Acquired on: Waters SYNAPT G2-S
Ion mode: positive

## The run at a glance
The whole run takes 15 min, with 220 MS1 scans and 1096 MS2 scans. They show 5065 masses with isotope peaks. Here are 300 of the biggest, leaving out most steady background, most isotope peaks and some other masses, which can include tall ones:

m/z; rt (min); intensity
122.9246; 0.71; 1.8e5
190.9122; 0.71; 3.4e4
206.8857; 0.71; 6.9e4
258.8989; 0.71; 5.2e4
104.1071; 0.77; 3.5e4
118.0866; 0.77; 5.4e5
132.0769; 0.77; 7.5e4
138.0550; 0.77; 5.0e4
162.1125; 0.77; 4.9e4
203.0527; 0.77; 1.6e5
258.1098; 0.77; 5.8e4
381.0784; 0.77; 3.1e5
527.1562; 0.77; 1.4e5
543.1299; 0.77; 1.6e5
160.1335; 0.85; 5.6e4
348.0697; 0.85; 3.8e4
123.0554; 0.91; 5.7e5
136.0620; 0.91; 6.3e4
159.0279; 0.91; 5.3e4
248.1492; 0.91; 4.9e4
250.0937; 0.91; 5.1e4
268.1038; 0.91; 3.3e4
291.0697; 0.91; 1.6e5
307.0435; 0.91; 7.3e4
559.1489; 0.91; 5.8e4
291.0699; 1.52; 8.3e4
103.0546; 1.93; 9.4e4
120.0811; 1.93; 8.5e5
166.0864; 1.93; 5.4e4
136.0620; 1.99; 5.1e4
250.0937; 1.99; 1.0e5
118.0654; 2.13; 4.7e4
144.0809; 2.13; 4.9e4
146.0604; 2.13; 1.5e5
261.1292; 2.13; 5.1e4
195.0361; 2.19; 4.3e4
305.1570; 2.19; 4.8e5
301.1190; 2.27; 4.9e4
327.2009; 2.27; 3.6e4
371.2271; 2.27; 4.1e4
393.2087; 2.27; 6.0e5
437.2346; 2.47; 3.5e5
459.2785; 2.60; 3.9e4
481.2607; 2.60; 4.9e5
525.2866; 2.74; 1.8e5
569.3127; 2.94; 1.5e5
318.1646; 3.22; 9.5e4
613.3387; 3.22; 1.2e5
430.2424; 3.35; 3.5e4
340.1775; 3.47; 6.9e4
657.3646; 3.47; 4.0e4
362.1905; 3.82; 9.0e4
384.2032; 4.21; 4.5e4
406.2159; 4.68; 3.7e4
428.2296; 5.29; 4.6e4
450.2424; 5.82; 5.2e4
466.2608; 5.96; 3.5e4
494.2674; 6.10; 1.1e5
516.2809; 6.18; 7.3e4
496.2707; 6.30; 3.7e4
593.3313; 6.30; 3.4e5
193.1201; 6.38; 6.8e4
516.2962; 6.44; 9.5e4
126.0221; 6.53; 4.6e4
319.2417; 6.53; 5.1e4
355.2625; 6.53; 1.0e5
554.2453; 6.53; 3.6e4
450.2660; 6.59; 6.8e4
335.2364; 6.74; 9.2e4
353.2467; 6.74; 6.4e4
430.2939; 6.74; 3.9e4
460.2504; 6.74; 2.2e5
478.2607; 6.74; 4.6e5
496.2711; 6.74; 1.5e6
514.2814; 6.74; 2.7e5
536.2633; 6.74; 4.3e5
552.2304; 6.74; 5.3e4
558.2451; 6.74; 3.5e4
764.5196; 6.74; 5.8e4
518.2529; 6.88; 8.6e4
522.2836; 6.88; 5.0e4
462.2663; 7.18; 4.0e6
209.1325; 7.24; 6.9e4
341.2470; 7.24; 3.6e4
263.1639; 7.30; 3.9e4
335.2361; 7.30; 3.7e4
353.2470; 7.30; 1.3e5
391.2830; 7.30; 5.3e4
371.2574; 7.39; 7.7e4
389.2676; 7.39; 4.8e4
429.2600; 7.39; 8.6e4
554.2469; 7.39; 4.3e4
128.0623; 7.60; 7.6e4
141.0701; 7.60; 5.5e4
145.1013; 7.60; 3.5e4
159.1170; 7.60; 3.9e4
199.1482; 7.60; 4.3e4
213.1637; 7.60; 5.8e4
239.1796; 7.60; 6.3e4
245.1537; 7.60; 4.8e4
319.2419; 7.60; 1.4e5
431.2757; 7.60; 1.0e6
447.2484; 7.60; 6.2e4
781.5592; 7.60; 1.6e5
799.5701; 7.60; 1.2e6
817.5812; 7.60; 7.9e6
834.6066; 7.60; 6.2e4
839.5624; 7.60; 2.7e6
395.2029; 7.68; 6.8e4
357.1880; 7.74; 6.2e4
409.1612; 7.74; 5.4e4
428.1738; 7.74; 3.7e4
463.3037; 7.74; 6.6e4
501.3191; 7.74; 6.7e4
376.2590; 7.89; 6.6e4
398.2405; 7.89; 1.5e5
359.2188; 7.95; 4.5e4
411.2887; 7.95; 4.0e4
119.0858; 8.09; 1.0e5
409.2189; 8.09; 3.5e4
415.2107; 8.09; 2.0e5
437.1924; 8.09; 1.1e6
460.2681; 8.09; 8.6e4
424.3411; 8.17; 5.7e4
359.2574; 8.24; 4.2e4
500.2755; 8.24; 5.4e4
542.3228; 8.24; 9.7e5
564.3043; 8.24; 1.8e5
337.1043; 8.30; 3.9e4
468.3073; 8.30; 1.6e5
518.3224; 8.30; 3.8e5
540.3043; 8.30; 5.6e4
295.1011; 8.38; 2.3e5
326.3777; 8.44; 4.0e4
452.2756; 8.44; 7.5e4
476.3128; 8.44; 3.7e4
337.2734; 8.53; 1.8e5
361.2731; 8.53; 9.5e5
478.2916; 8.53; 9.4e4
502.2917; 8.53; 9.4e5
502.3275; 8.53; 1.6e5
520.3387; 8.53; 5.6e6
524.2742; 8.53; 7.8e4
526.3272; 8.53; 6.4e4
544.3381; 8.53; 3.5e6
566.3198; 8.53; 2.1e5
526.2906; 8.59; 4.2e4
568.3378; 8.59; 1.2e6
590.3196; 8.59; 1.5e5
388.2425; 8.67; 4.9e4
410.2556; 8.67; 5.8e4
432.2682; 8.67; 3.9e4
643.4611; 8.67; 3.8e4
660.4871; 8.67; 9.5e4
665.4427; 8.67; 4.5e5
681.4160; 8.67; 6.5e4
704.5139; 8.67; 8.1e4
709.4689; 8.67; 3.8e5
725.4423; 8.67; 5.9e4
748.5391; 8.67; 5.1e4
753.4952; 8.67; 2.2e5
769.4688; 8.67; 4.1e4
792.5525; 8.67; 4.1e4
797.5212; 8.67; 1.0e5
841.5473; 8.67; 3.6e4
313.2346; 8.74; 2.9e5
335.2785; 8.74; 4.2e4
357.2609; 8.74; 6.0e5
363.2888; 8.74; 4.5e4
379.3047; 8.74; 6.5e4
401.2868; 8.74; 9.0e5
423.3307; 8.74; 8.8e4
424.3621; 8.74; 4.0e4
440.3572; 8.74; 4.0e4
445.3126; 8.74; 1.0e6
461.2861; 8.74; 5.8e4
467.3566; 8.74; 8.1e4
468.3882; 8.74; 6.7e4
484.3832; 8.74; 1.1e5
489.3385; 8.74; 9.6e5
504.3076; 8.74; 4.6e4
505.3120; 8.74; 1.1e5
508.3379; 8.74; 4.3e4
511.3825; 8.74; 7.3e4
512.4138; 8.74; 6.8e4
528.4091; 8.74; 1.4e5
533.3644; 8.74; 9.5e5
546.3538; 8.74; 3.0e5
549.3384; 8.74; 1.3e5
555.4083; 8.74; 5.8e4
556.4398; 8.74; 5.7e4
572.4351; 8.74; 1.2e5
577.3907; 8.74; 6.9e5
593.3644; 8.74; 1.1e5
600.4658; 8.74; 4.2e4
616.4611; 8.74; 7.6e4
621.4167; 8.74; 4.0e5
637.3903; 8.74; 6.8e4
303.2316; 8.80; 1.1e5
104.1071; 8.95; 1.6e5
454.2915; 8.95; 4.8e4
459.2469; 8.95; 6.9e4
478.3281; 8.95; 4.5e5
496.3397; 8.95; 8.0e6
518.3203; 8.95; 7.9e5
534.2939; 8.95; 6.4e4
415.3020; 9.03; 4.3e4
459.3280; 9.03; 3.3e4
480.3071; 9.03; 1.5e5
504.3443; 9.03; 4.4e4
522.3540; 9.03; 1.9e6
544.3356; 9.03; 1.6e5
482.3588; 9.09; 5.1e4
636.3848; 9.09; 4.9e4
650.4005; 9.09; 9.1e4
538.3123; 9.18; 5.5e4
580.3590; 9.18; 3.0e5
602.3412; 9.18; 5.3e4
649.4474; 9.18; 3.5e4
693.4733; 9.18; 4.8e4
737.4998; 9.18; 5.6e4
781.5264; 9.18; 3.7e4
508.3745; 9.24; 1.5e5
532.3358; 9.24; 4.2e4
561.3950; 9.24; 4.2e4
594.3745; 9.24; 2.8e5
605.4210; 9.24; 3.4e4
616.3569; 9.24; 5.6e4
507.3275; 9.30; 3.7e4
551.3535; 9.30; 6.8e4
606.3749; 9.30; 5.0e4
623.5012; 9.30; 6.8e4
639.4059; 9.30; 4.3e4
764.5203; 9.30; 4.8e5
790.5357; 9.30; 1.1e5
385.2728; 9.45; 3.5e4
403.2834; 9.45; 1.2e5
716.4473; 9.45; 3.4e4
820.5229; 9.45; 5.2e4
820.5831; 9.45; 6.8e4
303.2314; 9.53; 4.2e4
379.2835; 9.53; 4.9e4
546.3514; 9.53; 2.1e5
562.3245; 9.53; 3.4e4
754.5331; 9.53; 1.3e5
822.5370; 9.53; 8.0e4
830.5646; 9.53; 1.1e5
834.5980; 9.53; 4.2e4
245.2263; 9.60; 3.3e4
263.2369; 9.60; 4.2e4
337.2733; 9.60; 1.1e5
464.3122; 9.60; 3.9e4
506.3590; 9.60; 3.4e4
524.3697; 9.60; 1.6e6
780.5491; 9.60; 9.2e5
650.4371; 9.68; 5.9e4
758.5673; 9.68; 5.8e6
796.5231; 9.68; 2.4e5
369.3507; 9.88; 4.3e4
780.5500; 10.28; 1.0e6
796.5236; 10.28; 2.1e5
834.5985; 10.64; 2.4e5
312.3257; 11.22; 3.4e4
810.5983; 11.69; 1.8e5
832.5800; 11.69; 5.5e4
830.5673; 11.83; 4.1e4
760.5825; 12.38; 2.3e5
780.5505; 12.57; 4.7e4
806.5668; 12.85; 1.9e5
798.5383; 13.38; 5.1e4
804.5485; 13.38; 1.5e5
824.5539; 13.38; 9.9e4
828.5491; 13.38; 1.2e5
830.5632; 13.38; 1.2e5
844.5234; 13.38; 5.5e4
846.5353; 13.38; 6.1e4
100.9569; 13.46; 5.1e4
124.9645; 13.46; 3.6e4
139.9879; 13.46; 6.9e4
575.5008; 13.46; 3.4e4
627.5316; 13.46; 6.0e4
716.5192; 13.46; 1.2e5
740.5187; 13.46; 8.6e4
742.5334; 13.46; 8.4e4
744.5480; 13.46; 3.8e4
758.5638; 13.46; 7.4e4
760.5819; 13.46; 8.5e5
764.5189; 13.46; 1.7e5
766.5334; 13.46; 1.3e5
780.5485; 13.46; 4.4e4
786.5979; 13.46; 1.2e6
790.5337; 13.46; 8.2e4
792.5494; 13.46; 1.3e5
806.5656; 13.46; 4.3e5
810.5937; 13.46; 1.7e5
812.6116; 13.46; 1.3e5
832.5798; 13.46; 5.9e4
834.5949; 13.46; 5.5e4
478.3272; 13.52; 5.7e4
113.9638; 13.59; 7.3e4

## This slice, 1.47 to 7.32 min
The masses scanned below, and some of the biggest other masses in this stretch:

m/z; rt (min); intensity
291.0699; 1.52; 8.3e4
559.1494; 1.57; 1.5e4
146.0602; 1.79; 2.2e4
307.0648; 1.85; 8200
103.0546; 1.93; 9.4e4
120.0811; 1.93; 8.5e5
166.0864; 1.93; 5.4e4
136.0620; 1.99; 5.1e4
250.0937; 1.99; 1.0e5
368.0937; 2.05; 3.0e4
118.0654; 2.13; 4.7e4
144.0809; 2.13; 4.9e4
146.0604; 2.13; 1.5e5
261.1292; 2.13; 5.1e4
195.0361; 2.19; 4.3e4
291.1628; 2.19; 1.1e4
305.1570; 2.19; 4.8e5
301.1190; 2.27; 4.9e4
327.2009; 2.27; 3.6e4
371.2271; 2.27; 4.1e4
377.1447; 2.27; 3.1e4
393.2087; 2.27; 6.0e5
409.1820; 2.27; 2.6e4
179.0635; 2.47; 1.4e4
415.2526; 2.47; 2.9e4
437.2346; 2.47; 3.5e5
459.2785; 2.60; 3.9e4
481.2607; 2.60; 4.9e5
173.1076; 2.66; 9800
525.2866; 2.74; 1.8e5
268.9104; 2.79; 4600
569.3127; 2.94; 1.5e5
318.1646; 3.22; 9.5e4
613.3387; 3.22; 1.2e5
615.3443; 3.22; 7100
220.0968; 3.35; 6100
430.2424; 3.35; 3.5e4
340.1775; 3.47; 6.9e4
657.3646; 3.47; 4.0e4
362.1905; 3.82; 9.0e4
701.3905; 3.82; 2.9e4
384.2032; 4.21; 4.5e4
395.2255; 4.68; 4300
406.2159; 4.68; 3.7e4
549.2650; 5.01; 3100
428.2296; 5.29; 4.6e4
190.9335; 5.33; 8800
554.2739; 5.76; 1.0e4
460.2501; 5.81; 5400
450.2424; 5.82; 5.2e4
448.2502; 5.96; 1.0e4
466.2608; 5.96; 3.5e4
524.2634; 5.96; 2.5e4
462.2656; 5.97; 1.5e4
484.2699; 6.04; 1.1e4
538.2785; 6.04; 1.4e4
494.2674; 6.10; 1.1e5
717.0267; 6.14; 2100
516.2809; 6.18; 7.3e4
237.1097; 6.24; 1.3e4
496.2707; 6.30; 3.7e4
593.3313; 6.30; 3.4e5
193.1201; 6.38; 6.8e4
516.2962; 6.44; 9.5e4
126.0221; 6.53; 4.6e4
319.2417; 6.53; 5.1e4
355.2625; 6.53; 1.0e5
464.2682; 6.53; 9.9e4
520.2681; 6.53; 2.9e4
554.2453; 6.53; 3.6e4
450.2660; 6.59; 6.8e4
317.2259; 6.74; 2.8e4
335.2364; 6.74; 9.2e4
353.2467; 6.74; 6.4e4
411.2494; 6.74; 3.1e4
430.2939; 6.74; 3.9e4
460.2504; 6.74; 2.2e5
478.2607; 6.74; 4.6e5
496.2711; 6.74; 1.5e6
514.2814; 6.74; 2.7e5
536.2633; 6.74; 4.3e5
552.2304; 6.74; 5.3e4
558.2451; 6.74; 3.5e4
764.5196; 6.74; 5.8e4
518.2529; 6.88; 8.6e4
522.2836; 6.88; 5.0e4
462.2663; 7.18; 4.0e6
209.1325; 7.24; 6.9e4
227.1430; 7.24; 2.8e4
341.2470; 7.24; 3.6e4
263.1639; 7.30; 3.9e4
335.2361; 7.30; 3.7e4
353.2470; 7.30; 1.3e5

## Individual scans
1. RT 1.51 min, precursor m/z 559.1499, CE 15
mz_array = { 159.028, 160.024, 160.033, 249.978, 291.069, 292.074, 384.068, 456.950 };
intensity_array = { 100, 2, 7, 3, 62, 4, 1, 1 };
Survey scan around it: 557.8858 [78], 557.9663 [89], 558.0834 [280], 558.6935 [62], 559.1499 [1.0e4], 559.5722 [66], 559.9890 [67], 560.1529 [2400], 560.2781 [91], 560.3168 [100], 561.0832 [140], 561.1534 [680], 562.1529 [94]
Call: Composition C20H24N8NaO10+; not identified further. Confidence 0.99. Likely class: Purine nucleosides.

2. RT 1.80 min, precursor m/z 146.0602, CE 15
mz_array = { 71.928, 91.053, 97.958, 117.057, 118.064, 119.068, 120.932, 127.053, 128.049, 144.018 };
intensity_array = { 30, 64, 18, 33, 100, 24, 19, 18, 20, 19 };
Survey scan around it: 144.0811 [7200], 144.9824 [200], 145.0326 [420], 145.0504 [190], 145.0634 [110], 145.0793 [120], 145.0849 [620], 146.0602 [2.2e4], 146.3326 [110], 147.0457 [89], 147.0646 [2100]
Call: Composition C9H8NO+; not identified further. This scan alone may not settle the call.

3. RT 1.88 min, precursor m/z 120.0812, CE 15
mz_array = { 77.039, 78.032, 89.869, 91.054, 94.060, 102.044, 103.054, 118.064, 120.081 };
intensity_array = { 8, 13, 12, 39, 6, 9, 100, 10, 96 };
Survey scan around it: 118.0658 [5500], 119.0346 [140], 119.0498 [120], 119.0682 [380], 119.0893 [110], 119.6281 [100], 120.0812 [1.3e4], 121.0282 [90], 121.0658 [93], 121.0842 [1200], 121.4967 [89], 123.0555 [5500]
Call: Composition C8H10N+; not identified further. Confidence 1.00.
Annotated peaks: 120.081: C8H10N+ (precursor); 103.054: C8H7+ (loss of NH3); 91.054: C7H7+ (loss of CH3N); 77.039: C6H5+ (loss of C2H5N)

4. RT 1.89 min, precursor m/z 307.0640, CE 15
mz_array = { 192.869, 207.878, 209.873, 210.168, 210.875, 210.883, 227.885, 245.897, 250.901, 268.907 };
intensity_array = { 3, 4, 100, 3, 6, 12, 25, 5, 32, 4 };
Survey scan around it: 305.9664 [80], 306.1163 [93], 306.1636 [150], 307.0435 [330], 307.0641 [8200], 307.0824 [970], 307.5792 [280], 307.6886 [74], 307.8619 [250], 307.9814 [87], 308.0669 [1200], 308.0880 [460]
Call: Likely inorganic or metal-containing ion. Confidence 0.80.

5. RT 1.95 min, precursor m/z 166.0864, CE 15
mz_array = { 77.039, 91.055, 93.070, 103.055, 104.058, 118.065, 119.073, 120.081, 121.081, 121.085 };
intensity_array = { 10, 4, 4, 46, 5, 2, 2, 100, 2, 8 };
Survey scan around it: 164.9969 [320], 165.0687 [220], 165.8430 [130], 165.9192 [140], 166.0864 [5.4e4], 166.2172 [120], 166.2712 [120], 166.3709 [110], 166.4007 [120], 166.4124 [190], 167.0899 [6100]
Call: Phenylalanine, C9H11NO2, [M+H]+, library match (level 2). SMILES NC(Cc1ccccc1)C(=O)O. Belongs to Organic acids and derivatives > Carboxylic acids and derivatives.
Annotated peaks: 120.081: C8H10N+ phenylalanine immonium; 103.055: C8H7+ (loss of CH5NO2); 93.070: C7H9+ from *Cc1ccccc1; 91.055: C7H7+ benzyl/tropylium; 77.039: C6H5+ phenyl

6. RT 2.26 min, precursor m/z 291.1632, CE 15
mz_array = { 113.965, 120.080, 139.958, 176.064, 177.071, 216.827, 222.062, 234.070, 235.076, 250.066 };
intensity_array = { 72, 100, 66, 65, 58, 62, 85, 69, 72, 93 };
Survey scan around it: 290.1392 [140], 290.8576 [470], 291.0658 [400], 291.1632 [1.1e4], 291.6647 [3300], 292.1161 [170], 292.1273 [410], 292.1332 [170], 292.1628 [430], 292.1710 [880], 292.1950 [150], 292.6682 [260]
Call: Likely multiply charged ion. Another ion of the same compound would help confirm this. Confidence 0.90.

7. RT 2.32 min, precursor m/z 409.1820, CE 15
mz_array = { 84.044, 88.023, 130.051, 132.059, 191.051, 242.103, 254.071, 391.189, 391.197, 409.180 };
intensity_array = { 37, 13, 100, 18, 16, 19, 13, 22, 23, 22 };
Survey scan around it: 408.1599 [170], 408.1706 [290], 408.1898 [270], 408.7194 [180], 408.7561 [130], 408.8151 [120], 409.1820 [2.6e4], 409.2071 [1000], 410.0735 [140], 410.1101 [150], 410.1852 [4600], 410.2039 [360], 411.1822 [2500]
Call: Unknown.

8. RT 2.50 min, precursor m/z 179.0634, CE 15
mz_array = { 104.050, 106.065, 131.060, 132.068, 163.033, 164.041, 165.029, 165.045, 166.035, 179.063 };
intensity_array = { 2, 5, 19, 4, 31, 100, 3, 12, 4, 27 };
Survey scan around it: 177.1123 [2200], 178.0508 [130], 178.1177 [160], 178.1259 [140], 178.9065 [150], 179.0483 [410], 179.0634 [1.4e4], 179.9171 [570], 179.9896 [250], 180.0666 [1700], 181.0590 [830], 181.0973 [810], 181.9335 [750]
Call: Tentative composition C9H11N2S+. Confidence 0.50.
Annotated peaks: 179.063: C9H11N2S+ (precursor); 164.041: C8H8N2S+•; 163.033: C8H7N2S+ (loss of CH4); 131.060: C8H7N2+ (loss of CH4S); 106.065: C7H8N+ (loss of C2H3NS)
Ranked candidates for C9H10N2S [M+H]+: 6-methyl-2-methylsulfanyl-1H-benzimidazole, CSc1nc2ccc(C)cc2[nH]1 10%; other 90%

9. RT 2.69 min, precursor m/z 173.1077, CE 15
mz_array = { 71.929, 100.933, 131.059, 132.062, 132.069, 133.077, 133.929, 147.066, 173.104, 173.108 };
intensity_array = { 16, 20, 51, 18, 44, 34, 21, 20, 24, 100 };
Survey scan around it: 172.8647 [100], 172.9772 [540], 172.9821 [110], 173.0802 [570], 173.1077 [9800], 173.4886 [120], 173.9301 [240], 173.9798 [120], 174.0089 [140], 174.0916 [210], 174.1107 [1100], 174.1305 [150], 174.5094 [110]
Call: Tentative composition C11H13N2+. This scan alone may not settle the call.

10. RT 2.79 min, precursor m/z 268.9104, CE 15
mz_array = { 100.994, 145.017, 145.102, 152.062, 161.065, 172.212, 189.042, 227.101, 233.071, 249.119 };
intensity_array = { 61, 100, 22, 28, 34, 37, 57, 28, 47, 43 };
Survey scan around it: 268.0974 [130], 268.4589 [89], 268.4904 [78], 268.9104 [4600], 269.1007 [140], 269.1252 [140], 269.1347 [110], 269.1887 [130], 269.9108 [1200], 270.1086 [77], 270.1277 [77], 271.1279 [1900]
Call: Not annotated.

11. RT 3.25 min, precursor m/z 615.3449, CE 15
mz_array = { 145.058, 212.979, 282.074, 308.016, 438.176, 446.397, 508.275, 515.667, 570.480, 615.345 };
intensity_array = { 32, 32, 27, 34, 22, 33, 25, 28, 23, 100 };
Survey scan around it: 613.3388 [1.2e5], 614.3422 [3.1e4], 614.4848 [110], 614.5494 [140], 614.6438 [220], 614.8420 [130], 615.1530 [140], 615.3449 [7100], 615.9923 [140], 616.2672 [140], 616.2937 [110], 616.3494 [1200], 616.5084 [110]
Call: Unknown.

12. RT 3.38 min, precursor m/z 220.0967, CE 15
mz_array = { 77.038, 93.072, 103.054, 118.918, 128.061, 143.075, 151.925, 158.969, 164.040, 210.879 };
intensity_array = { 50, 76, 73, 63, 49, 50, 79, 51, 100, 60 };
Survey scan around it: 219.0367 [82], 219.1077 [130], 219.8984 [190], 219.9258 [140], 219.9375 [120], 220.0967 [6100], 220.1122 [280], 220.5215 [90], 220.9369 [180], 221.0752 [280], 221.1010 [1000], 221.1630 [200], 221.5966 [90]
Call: Composition C12H14NO3+; not identified further. This scan alone may not settle the call. Much of the strong signal is not assigned to this ion.

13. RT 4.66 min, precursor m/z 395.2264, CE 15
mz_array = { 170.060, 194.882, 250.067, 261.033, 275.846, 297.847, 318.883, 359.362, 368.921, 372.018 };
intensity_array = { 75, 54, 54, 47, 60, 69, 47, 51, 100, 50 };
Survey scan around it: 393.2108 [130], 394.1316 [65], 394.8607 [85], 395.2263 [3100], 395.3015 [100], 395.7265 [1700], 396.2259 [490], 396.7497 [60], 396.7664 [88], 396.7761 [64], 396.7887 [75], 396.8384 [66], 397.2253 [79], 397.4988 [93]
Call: No confident match or formula.

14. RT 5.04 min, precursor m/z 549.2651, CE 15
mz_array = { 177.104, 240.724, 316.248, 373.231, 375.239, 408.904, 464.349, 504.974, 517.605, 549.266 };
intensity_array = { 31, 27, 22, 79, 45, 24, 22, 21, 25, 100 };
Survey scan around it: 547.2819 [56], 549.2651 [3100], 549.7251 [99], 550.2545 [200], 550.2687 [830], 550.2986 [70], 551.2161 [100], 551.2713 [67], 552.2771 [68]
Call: Tentative formulas, best first: C27H42N4O4PS+, score 0.09.

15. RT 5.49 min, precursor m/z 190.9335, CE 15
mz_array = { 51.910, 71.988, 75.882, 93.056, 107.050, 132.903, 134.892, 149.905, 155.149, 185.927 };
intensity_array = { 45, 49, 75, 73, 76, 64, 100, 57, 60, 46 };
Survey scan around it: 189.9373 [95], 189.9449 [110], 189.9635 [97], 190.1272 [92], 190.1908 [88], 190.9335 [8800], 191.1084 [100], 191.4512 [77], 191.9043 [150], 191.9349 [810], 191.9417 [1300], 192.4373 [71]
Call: Unknown.

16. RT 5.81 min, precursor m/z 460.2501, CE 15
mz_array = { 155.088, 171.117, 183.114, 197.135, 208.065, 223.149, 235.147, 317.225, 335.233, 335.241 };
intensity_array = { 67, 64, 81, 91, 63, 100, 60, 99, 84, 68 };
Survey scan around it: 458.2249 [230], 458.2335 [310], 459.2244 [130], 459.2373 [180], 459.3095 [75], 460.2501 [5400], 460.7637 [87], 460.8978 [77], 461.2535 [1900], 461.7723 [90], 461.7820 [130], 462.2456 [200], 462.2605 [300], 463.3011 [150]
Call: Composition C26H38NO4S+; not identified further. Another ion of the same compound would help confirm this.

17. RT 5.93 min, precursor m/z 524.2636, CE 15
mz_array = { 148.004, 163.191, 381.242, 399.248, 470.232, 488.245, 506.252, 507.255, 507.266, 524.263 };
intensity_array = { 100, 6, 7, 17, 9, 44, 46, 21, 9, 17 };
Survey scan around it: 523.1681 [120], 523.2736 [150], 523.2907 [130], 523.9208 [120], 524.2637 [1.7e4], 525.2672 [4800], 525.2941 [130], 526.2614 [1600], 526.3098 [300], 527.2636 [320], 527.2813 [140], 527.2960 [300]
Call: Ion C25H43NNaO7S+, likely [M+Na]+ of C25H43NO7S; structure open. Confidence 0.89. Likely class: Steroids and steroid derivatives.
Ranked candidates for C25H43NO7S [M+Na]+: CC(CC(=O)NCCS(=O)(=O)O)C1CCC2C3C(O)C(O)C4CC(O)CCC4(C)C3CCC12C (in silico) 10%; CC12CCC(O)CC1CC(O)C1C2CC(O)C2(C)C(CCCC(=O)NCCS(=O)(=O)O)CCC12 3%; other 87%

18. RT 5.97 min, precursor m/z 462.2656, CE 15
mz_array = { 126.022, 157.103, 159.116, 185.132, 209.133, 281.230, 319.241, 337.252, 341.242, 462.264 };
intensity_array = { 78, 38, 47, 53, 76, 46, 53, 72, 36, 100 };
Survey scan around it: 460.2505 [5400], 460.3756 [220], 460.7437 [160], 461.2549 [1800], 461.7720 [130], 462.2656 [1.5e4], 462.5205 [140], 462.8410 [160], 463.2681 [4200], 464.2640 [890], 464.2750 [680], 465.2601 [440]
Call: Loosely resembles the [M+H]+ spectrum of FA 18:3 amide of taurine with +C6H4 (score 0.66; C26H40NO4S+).

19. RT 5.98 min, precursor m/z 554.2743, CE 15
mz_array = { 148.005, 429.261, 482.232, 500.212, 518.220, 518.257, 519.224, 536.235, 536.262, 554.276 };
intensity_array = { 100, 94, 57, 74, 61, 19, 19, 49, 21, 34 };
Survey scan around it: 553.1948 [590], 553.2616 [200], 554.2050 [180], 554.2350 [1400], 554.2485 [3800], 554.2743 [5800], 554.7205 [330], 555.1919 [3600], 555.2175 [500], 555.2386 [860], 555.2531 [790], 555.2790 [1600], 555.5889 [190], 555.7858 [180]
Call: Tentative composition C26H45NNaO8S+. Confidence 0.67. Likely class: Steroids and steroid derivatives. The spectrum may be mixed.
Annotated peaks: 554.276: C26H45NNaO8S+ (precursor); 482.232: C23H39NaO7S+•; 429.261: C24H38NaO5+; 148.005: C2H7NNaO3S+

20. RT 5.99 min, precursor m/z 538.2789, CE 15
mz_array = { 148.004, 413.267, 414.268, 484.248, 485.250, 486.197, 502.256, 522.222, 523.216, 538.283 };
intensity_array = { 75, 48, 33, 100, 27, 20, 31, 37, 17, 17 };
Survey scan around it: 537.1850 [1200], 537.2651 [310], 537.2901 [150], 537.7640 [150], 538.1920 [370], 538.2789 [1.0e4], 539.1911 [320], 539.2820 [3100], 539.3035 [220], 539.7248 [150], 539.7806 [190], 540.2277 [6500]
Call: Level 3: C26H45NO7S | [M+Na]+ | Taurocholic acid or isomer | CC(CCC(=O)NCCS(=O)(=O)O)C1CCC2C3C(O)CC4CC(O)CCC4(C)C3CC(O)C12C. Belongs to Steroids and steroid derivatives.
Annotated peaks: 538.283: C26H45NNaO7S+ (precursor); 414.268: C22H40NO4S+; 413.267: C24H38NaO4+

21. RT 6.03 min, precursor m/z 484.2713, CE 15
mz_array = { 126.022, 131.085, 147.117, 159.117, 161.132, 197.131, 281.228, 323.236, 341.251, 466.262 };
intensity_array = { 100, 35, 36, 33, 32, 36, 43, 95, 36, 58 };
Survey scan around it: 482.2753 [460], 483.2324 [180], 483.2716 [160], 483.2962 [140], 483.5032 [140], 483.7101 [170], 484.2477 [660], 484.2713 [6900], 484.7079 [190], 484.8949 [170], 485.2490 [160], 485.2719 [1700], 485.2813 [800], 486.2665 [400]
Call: Ion C25H42NO6S+, likely [M+H]+ of C25H41NO6S; structure open. Confidence 0.82. Likely class: Steroids and steroid derivatives.
Annotated peaks: 466.262: C25H40NO5S+ (loss of H2O); 341.251: C20H37O2S+; 281.228: C21H29+; 161.132: C12H17+; 159.117: C12H15+; 147.117: C11H15+; 131.085: C10H11+; 126.022: C2H8NO3S+

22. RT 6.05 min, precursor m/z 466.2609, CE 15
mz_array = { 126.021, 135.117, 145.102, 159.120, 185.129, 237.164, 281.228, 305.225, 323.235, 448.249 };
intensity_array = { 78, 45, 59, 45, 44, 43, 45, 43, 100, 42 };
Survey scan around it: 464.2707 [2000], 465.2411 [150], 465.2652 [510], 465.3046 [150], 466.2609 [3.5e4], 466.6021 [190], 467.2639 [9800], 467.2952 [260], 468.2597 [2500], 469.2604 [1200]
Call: Appears at about the same time as scan 21, and the two masses fit one molecule, C25H41NO6S, as [M+H]+ there and [M+H-H2O]+ here. The ion is then C25H40NO5S+.

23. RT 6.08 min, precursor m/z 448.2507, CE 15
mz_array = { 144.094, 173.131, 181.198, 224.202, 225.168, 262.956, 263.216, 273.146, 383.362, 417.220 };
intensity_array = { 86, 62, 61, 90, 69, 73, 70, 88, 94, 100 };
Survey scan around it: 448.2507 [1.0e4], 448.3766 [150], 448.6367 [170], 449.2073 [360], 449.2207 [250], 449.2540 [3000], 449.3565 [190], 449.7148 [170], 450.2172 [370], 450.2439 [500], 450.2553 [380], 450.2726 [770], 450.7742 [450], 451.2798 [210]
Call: Composition C25H38NO4S+; not identified further. Another ion of the same compound would help confirm this.

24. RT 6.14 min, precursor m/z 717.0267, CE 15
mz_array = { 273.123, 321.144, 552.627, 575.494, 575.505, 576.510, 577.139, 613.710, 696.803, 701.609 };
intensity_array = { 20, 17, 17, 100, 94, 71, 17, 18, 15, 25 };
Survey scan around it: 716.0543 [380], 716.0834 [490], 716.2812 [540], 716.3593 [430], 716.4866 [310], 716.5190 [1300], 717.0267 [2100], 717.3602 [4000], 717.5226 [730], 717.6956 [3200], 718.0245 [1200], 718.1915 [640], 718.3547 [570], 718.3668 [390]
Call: Not annotated. The spectrum may be mixed.

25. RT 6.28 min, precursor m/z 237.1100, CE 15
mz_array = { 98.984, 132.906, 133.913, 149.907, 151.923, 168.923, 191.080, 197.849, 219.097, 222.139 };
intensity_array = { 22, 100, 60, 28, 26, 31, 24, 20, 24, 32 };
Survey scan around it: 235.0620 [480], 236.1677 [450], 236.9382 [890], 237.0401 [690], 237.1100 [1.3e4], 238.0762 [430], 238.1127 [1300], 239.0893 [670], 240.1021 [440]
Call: No confident match or formula.

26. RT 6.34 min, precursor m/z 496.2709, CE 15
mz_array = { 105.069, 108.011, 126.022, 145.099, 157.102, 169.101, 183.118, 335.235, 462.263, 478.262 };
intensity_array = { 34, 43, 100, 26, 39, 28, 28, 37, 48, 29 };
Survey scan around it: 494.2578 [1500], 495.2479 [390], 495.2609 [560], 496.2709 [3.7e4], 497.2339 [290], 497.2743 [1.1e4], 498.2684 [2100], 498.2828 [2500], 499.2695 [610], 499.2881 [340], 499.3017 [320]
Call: Composition C26H42NO6S+; not identified further. Confidence 0.94. Likely class: Steroids and steroid derivatives.
Annotated peaks: 478.262: C26H40NO5S+ (loss of H2O); 183.118: C14H15+; 169.101: C13H13+; 157.102: C12H13+; 126.022: C2H8NO3S+; 108.011: C2H6NO2S+

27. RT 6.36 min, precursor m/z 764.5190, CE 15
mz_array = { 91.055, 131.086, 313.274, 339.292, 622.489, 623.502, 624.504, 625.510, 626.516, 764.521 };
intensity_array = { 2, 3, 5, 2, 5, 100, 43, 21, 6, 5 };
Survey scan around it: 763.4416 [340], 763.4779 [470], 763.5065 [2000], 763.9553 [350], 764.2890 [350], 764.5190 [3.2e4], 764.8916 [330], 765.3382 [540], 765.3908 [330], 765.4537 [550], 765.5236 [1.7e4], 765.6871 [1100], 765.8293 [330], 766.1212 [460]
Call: PE 38:6, C43H74NO8P, [M+H]+; phosphatidylethanolamine by its class-specific fragments.
Annotated peaks: 764.521: C43H75NO8P+ (precursor); 313.274: C19H37O3+

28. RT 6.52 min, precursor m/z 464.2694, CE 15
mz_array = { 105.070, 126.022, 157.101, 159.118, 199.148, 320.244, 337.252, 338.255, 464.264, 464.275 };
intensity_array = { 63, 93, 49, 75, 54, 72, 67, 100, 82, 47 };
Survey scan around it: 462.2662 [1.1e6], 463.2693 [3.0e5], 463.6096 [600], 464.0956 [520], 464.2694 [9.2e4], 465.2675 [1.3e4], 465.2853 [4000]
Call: No confident match or formula.

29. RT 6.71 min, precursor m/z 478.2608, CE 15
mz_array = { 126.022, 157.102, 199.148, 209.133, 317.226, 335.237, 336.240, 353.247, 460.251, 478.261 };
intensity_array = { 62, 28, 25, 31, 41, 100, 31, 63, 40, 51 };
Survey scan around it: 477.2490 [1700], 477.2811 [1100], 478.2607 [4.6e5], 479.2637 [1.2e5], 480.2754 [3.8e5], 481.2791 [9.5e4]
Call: Composition C26H40NO5S+; not identified further. Confidence 1.00. Likely class: Steroids and steroid derivatives.
Annotated peaks: 478.261: C26H40NO5S+ (precursor); 460.251: C26H38NO4S+ (loss of H2O); 353.247: C24H33O2+; 335.237: C24H31O+; 317.226: C24H29+; 209.133: C16H17+; 199.148: C15H19+; 157.102: C12H13+; 126.022: C2H8NO3S+

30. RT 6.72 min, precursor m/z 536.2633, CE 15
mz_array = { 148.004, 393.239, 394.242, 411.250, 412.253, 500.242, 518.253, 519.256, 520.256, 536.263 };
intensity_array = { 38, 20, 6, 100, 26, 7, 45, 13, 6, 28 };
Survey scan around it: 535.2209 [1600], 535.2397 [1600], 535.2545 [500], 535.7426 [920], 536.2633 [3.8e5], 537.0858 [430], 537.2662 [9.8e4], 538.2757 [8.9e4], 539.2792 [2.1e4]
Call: [M+Na]+ of C26H43NO7S; a weak lead is CC(CCC(=O)NCCS(=O)(=O)O)C1CCC2C3C(O)CC4CC(O)CCC4(C)C3CC(=O)C12C or something close to it. Confidence 0.62. Likely class: Steroids and steroid derivatives.
Annotated peaks: 536.263: C26H43NNaO7S+ (precursor); 411.250: C24H36NaO4+

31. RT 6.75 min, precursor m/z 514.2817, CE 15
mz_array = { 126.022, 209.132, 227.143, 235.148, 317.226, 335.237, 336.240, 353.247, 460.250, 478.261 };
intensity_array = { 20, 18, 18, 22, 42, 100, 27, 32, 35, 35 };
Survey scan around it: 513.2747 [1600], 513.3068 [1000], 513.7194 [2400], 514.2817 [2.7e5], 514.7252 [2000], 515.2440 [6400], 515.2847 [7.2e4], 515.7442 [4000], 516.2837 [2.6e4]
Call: Comes out with scan 30, and together they fit one molecule, C26H43NO7S, as [M+Na]+ there and [M+H]+ here. Going by this scan only: [M+H]+ of C26H43NO7S; best candidate, uncertain: 7-oxo-taurodeoxycholate, CC(CCC(=O)NCCS(=O)(=O)O)C1CCC2C3C(=O)CC4CC(O)CCC4(C)C3CC(O)C12C. Confidence 0.69. Likely class: Steroids and steroid derivatives.
Annotated peaks: 460.250: C23H40O7S+•; 353.247: C24H33O2+; 335.237: C24H31O+; 317.226: C24H29+; 235.148: C18H19+; 227.143: C16H19O+; 209.132: C16H17+; 126.022: C2H8NO3S+
Ranked candidates for C26H43NO7S [M+H]+: 7-oxo-taurodeoxycholate, CC(CCC(=O)NCCS(=O)(=O)O)C1CCC2C3C(=O)CC4CC(O)CCC4(C)C3CC(O)C12C 69%; other 31%

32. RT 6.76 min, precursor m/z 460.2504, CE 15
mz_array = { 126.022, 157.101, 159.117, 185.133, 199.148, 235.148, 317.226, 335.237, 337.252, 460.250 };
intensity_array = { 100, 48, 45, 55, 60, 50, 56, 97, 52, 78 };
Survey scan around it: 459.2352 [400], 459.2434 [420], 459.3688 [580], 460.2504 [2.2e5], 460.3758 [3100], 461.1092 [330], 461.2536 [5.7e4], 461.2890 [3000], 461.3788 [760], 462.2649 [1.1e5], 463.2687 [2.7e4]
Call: Appears at about the same time as scan 29, which has this ion among its fragments, so it may be a piece broken off in the ion source. From this scan alone: Tentative composition C26H38NO4S+. May be an in-source fragment. Confidence 0.53.
Annotated peaks: 460.250: C26H38NO4S+ (precursor); 337.252: C24H33O+; 335.237: C24H31O+; 317.226: C24H29+; 235.148: C18H19+; 199.148: C15H19+; 185.133: C14H17+; 159.117: C12H15+; 157.101: C12H13+; 126.022: C2H8NO3S+

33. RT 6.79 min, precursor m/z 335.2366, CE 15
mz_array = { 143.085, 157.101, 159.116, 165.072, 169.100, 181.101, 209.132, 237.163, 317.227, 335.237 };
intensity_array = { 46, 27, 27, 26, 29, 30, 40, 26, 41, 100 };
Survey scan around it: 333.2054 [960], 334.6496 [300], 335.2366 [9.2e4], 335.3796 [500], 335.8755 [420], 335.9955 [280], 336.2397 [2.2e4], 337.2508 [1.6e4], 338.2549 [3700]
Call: Appears at about the same time as scan 29, whose fragments include this mass, so it may be a piece formed before the scan. From this scan alone: Composition C24H31O+; not identified further. May be an in-source fragment. Confidence 0.92.
Annotated peaks: 335.237: C24H31O+ (precursor); 317.227: C24H29+ (loss of H2O); 237.163: C18H21+ (loss of C6H10O); 209.132: C16H17+; 181.101: C14H13+; 159.116: C12H15+; 157.101: C12H13+

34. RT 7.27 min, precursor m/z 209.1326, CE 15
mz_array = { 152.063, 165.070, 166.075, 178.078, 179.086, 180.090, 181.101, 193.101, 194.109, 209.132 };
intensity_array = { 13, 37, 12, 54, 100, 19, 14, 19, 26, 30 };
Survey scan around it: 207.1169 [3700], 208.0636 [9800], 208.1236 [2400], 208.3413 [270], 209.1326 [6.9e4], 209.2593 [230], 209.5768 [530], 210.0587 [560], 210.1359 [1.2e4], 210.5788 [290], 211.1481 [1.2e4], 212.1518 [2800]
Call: Tentative composition C16H17+. May be an in-source fragment. Confidence 0.69.
Annotated peaks: 209.132: C16H17+ (precursor); 194.109: C15H14+•; 193.101: C15H13+ (loss of CH4); 181.101: C14H13+ (loss of C2H4); 179.086: C14H11+ (loss of C2H6); 165.070: C13H9+ (loss of C3H8); 152.063: C12H8+•

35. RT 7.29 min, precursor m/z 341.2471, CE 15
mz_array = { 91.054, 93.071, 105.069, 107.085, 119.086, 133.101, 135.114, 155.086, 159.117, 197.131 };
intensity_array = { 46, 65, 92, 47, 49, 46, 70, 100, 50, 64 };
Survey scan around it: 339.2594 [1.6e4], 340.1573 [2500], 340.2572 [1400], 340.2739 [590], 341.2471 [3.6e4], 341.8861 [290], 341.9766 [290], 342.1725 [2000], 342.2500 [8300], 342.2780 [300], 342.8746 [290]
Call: Tentative composition C23H33O2+. Confidence 0.84.
Annotated peaks: 159.117: C12H15+; 155.086: C12H11+; 133.101: C10H13+; 119.086: C9H11+; 107.085: C8H11+; 105.069: C8H9+; 93.071: C7H9+; 91.054: C7H7+
Ranked candidates for C23H32O2 [M+H]+: Medrogestone, CC(=O)C1(C)CCC2C3C=C(C)C4=CC(=O)CCC4(C)C3CCC21C 7%; C#CC1(OC(C)=O)CCC2C3CCC4CC=CCC4(C)C3CCC21C 4%; other 89%

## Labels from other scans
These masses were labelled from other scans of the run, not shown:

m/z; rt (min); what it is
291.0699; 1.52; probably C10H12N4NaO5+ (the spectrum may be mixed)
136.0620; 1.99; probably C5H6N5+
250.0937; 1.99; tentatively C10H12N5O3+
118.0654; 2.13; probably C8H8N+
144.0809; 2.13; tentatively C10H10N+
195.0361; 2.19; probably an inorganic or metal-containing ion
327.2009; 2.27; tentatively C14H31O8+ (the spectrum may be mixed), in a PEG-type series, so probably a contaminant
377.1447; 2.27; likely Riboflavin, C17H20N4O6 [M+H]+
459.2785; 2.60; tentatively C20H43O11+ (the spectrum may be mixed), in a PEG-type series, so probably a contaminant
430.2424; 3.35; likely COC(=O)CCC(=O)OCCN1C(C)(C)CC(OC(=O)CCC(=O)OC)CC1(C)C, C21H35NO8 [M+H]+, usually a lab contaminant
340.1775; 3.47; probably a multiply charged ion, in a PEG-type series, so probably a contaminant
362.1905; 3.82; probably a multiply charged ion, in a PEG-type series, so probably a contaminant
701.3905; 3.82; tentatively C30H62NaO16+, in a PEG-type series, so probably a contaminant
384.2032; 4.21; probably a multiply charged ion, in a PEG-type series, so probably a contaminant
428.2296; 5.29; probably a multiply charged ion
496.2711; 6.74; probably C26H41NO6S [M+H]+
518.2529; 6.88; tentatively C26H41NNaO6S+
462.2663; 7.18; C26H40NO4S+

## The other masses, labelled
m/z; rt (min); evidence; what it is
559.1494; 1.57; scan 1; C20H24N8NaO10+
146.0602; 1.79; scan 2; probably C9H8NO+
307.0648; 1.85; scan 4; probably an inorganic or metal-containing ion
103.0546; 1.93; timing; probably an in-source fragment of the molecule that gives 166.0864 (putatively Phenylalanine)
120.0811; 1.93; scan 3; C8H10N+
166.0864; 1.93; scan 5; putatively Phenylalanine, C9H11NO2 [M+H]+
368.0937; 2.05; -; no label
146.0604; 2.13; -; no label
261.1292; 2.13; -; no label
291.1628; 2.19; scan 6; probably a multiply charged ion
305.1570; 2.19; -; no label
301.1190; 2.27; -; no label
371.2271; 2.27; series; probably a PEG-type polymer or detergent, one of a series 44.026 Da apart in neutral mass
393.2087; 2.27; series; probably a PEG-type polymer or detergent, one of a series 44.026 Da apart in neutral mass
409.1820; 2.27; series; probably a PEG-type polymer or detergent, one of a series 44.026 Da apart in neutral mass
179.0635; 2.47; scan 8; tentatively C9H11N2S+
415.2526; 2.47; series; probably a PEG-type polymer or detergent, one of a series 44.026 Da apart in neutral mass
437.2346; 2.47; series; probably a PEG-type polymer or detergent, one of a series 44.026 Da apart in neutral mass
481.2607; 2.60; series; probably a PEG-type polymer or detergent, one of a series 44.026 Da apart in neutral mass
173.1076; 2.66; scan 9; tentatively C11H13N2+
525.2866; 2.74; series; probably a PEG-type polymer or detergent, one of a series 44.026 Da apart in neutral mass
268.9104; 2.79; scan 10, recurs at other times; no label (perhaps background, or a peak's tail)
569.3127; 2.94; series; probably a PEG-type polymer or detergent, one of a series 44.026 Da apart in neutral mass
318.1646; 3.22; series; probably a PEG-type polymer or detergent, one of a series 44.026 Da apart in neutral mass
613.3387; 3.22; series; probably a PEG-type polymer or detergent, one of a series 44.026 Da apart in neutral mass
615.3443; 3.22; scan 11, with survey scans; probably an isotope peak of 613.3387
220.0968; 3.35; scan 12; probably C12H14NO3+ (the spectrum may be mixed)
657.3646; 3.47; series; probably a PEG-type polymer or detergent, one of a series 44.026 Da apart in neutral mass
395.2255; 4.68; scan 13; no label
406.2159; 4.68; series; probably a PEG-type polymer or detergent, one of a series 44.026 Da apart in neutral mass
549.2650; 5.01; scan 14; no label
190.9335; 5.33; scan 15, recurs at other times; no label (perhaps background, or a peak's tail)
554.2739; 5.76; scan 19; tentatively C26H45NNaO8S+ (the spectrum may be mixed)
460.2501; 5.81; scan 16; probably C26H38NO4S+
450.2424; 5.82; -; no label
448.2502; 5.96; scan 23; probably C25H38NO4S+
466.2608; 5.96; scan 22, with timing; probably [M+H-H2O]+ of the molecule that gives 484.2699 (C25H41NO6S)
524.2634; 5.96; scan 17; probably C25H43NO7S [M+Na]+
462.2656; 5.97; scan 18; no label
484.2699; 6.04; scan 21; probably C25H41NO6S [M+H]+
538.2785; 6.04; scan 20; tentatively Taurocholic acid or an isomer, C26H45NO7S [M+Na]+
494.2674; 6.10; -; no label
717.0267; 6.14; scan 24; no label
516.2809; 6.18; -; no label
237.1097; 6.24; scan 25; no label
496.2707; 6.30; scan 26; C26H42NO6S+
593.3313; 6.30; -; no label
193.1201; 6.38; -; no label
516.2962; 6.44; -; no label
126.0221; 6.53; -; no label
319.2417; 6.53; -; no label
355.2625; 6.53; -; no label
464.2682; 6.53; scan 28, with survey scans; probably an isotope peak of 462.2662
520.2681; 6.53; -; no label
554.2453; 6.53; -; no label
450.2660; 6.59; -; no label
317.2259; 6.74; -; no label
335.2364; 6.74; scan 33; probably C24H31O+
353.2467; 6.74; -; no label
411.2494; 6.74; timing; probably an in-source fragment of the molecule that gives 536.2633 (C26H43NO7S)
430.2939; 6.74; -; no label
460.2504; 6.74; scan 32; tentatively C26H38NO4S+
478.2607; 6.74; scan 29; C26H40NO5S+
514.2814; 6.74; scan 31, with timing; tentatively 7-oxo-taurodeoxycholate, C26H43NO7S [M+H]+, though it may just be [M+H]+ of the molecule that gives 536.2633 (C26H43NO7S)
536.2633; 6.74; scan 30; tentatively CC(CCC(=O)NCCS(=O)(=O)O)C1CCC2C3C(O)CC4CC(O)CCC4(C)C3CC(=O)C12C or an isomer, C26H43NO7S [M+Na]+
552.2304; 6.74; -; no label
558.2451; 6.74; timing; probably [M+2Na-H]+ of the molecule that gives 536.2633 (C26H43NO7S)
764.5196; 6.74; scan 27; PE 38:6, C43H74NO8P [M+H]+
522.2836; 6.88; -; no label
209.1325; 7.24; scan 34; tentatively C16H17+
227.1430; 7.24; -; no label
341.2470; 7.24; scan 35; tentatively C23H33O2+
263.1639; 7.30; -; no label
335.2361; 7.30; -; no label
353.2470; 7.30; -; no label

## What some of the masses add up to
- At 1.93 min, 2 masses probably come from one molecule, putatively Phenylalanine (C9H11NO2): 166.0864 [M+H]+ and 103.0546 fragment.
- At 6.04 min, 2 masses probably come from one molecule, C25H41NO6S: 484.2699 [M+H]+ and 466.2608 [M+H-H2O]+.
- At 6.74 min, 3 masses probably come from one molecule, tentatively CC(CCC(=O)NCCS(=O)(=O)O)C1CCC2C3C(O)CC4CC(O)CCC4(C)C3CC(=O)C12C or an isomer (C26H43NO7S): 536.2633 [M+Na]+, 558.2451 [M+2Na-H]+ and 411.2494 fragment.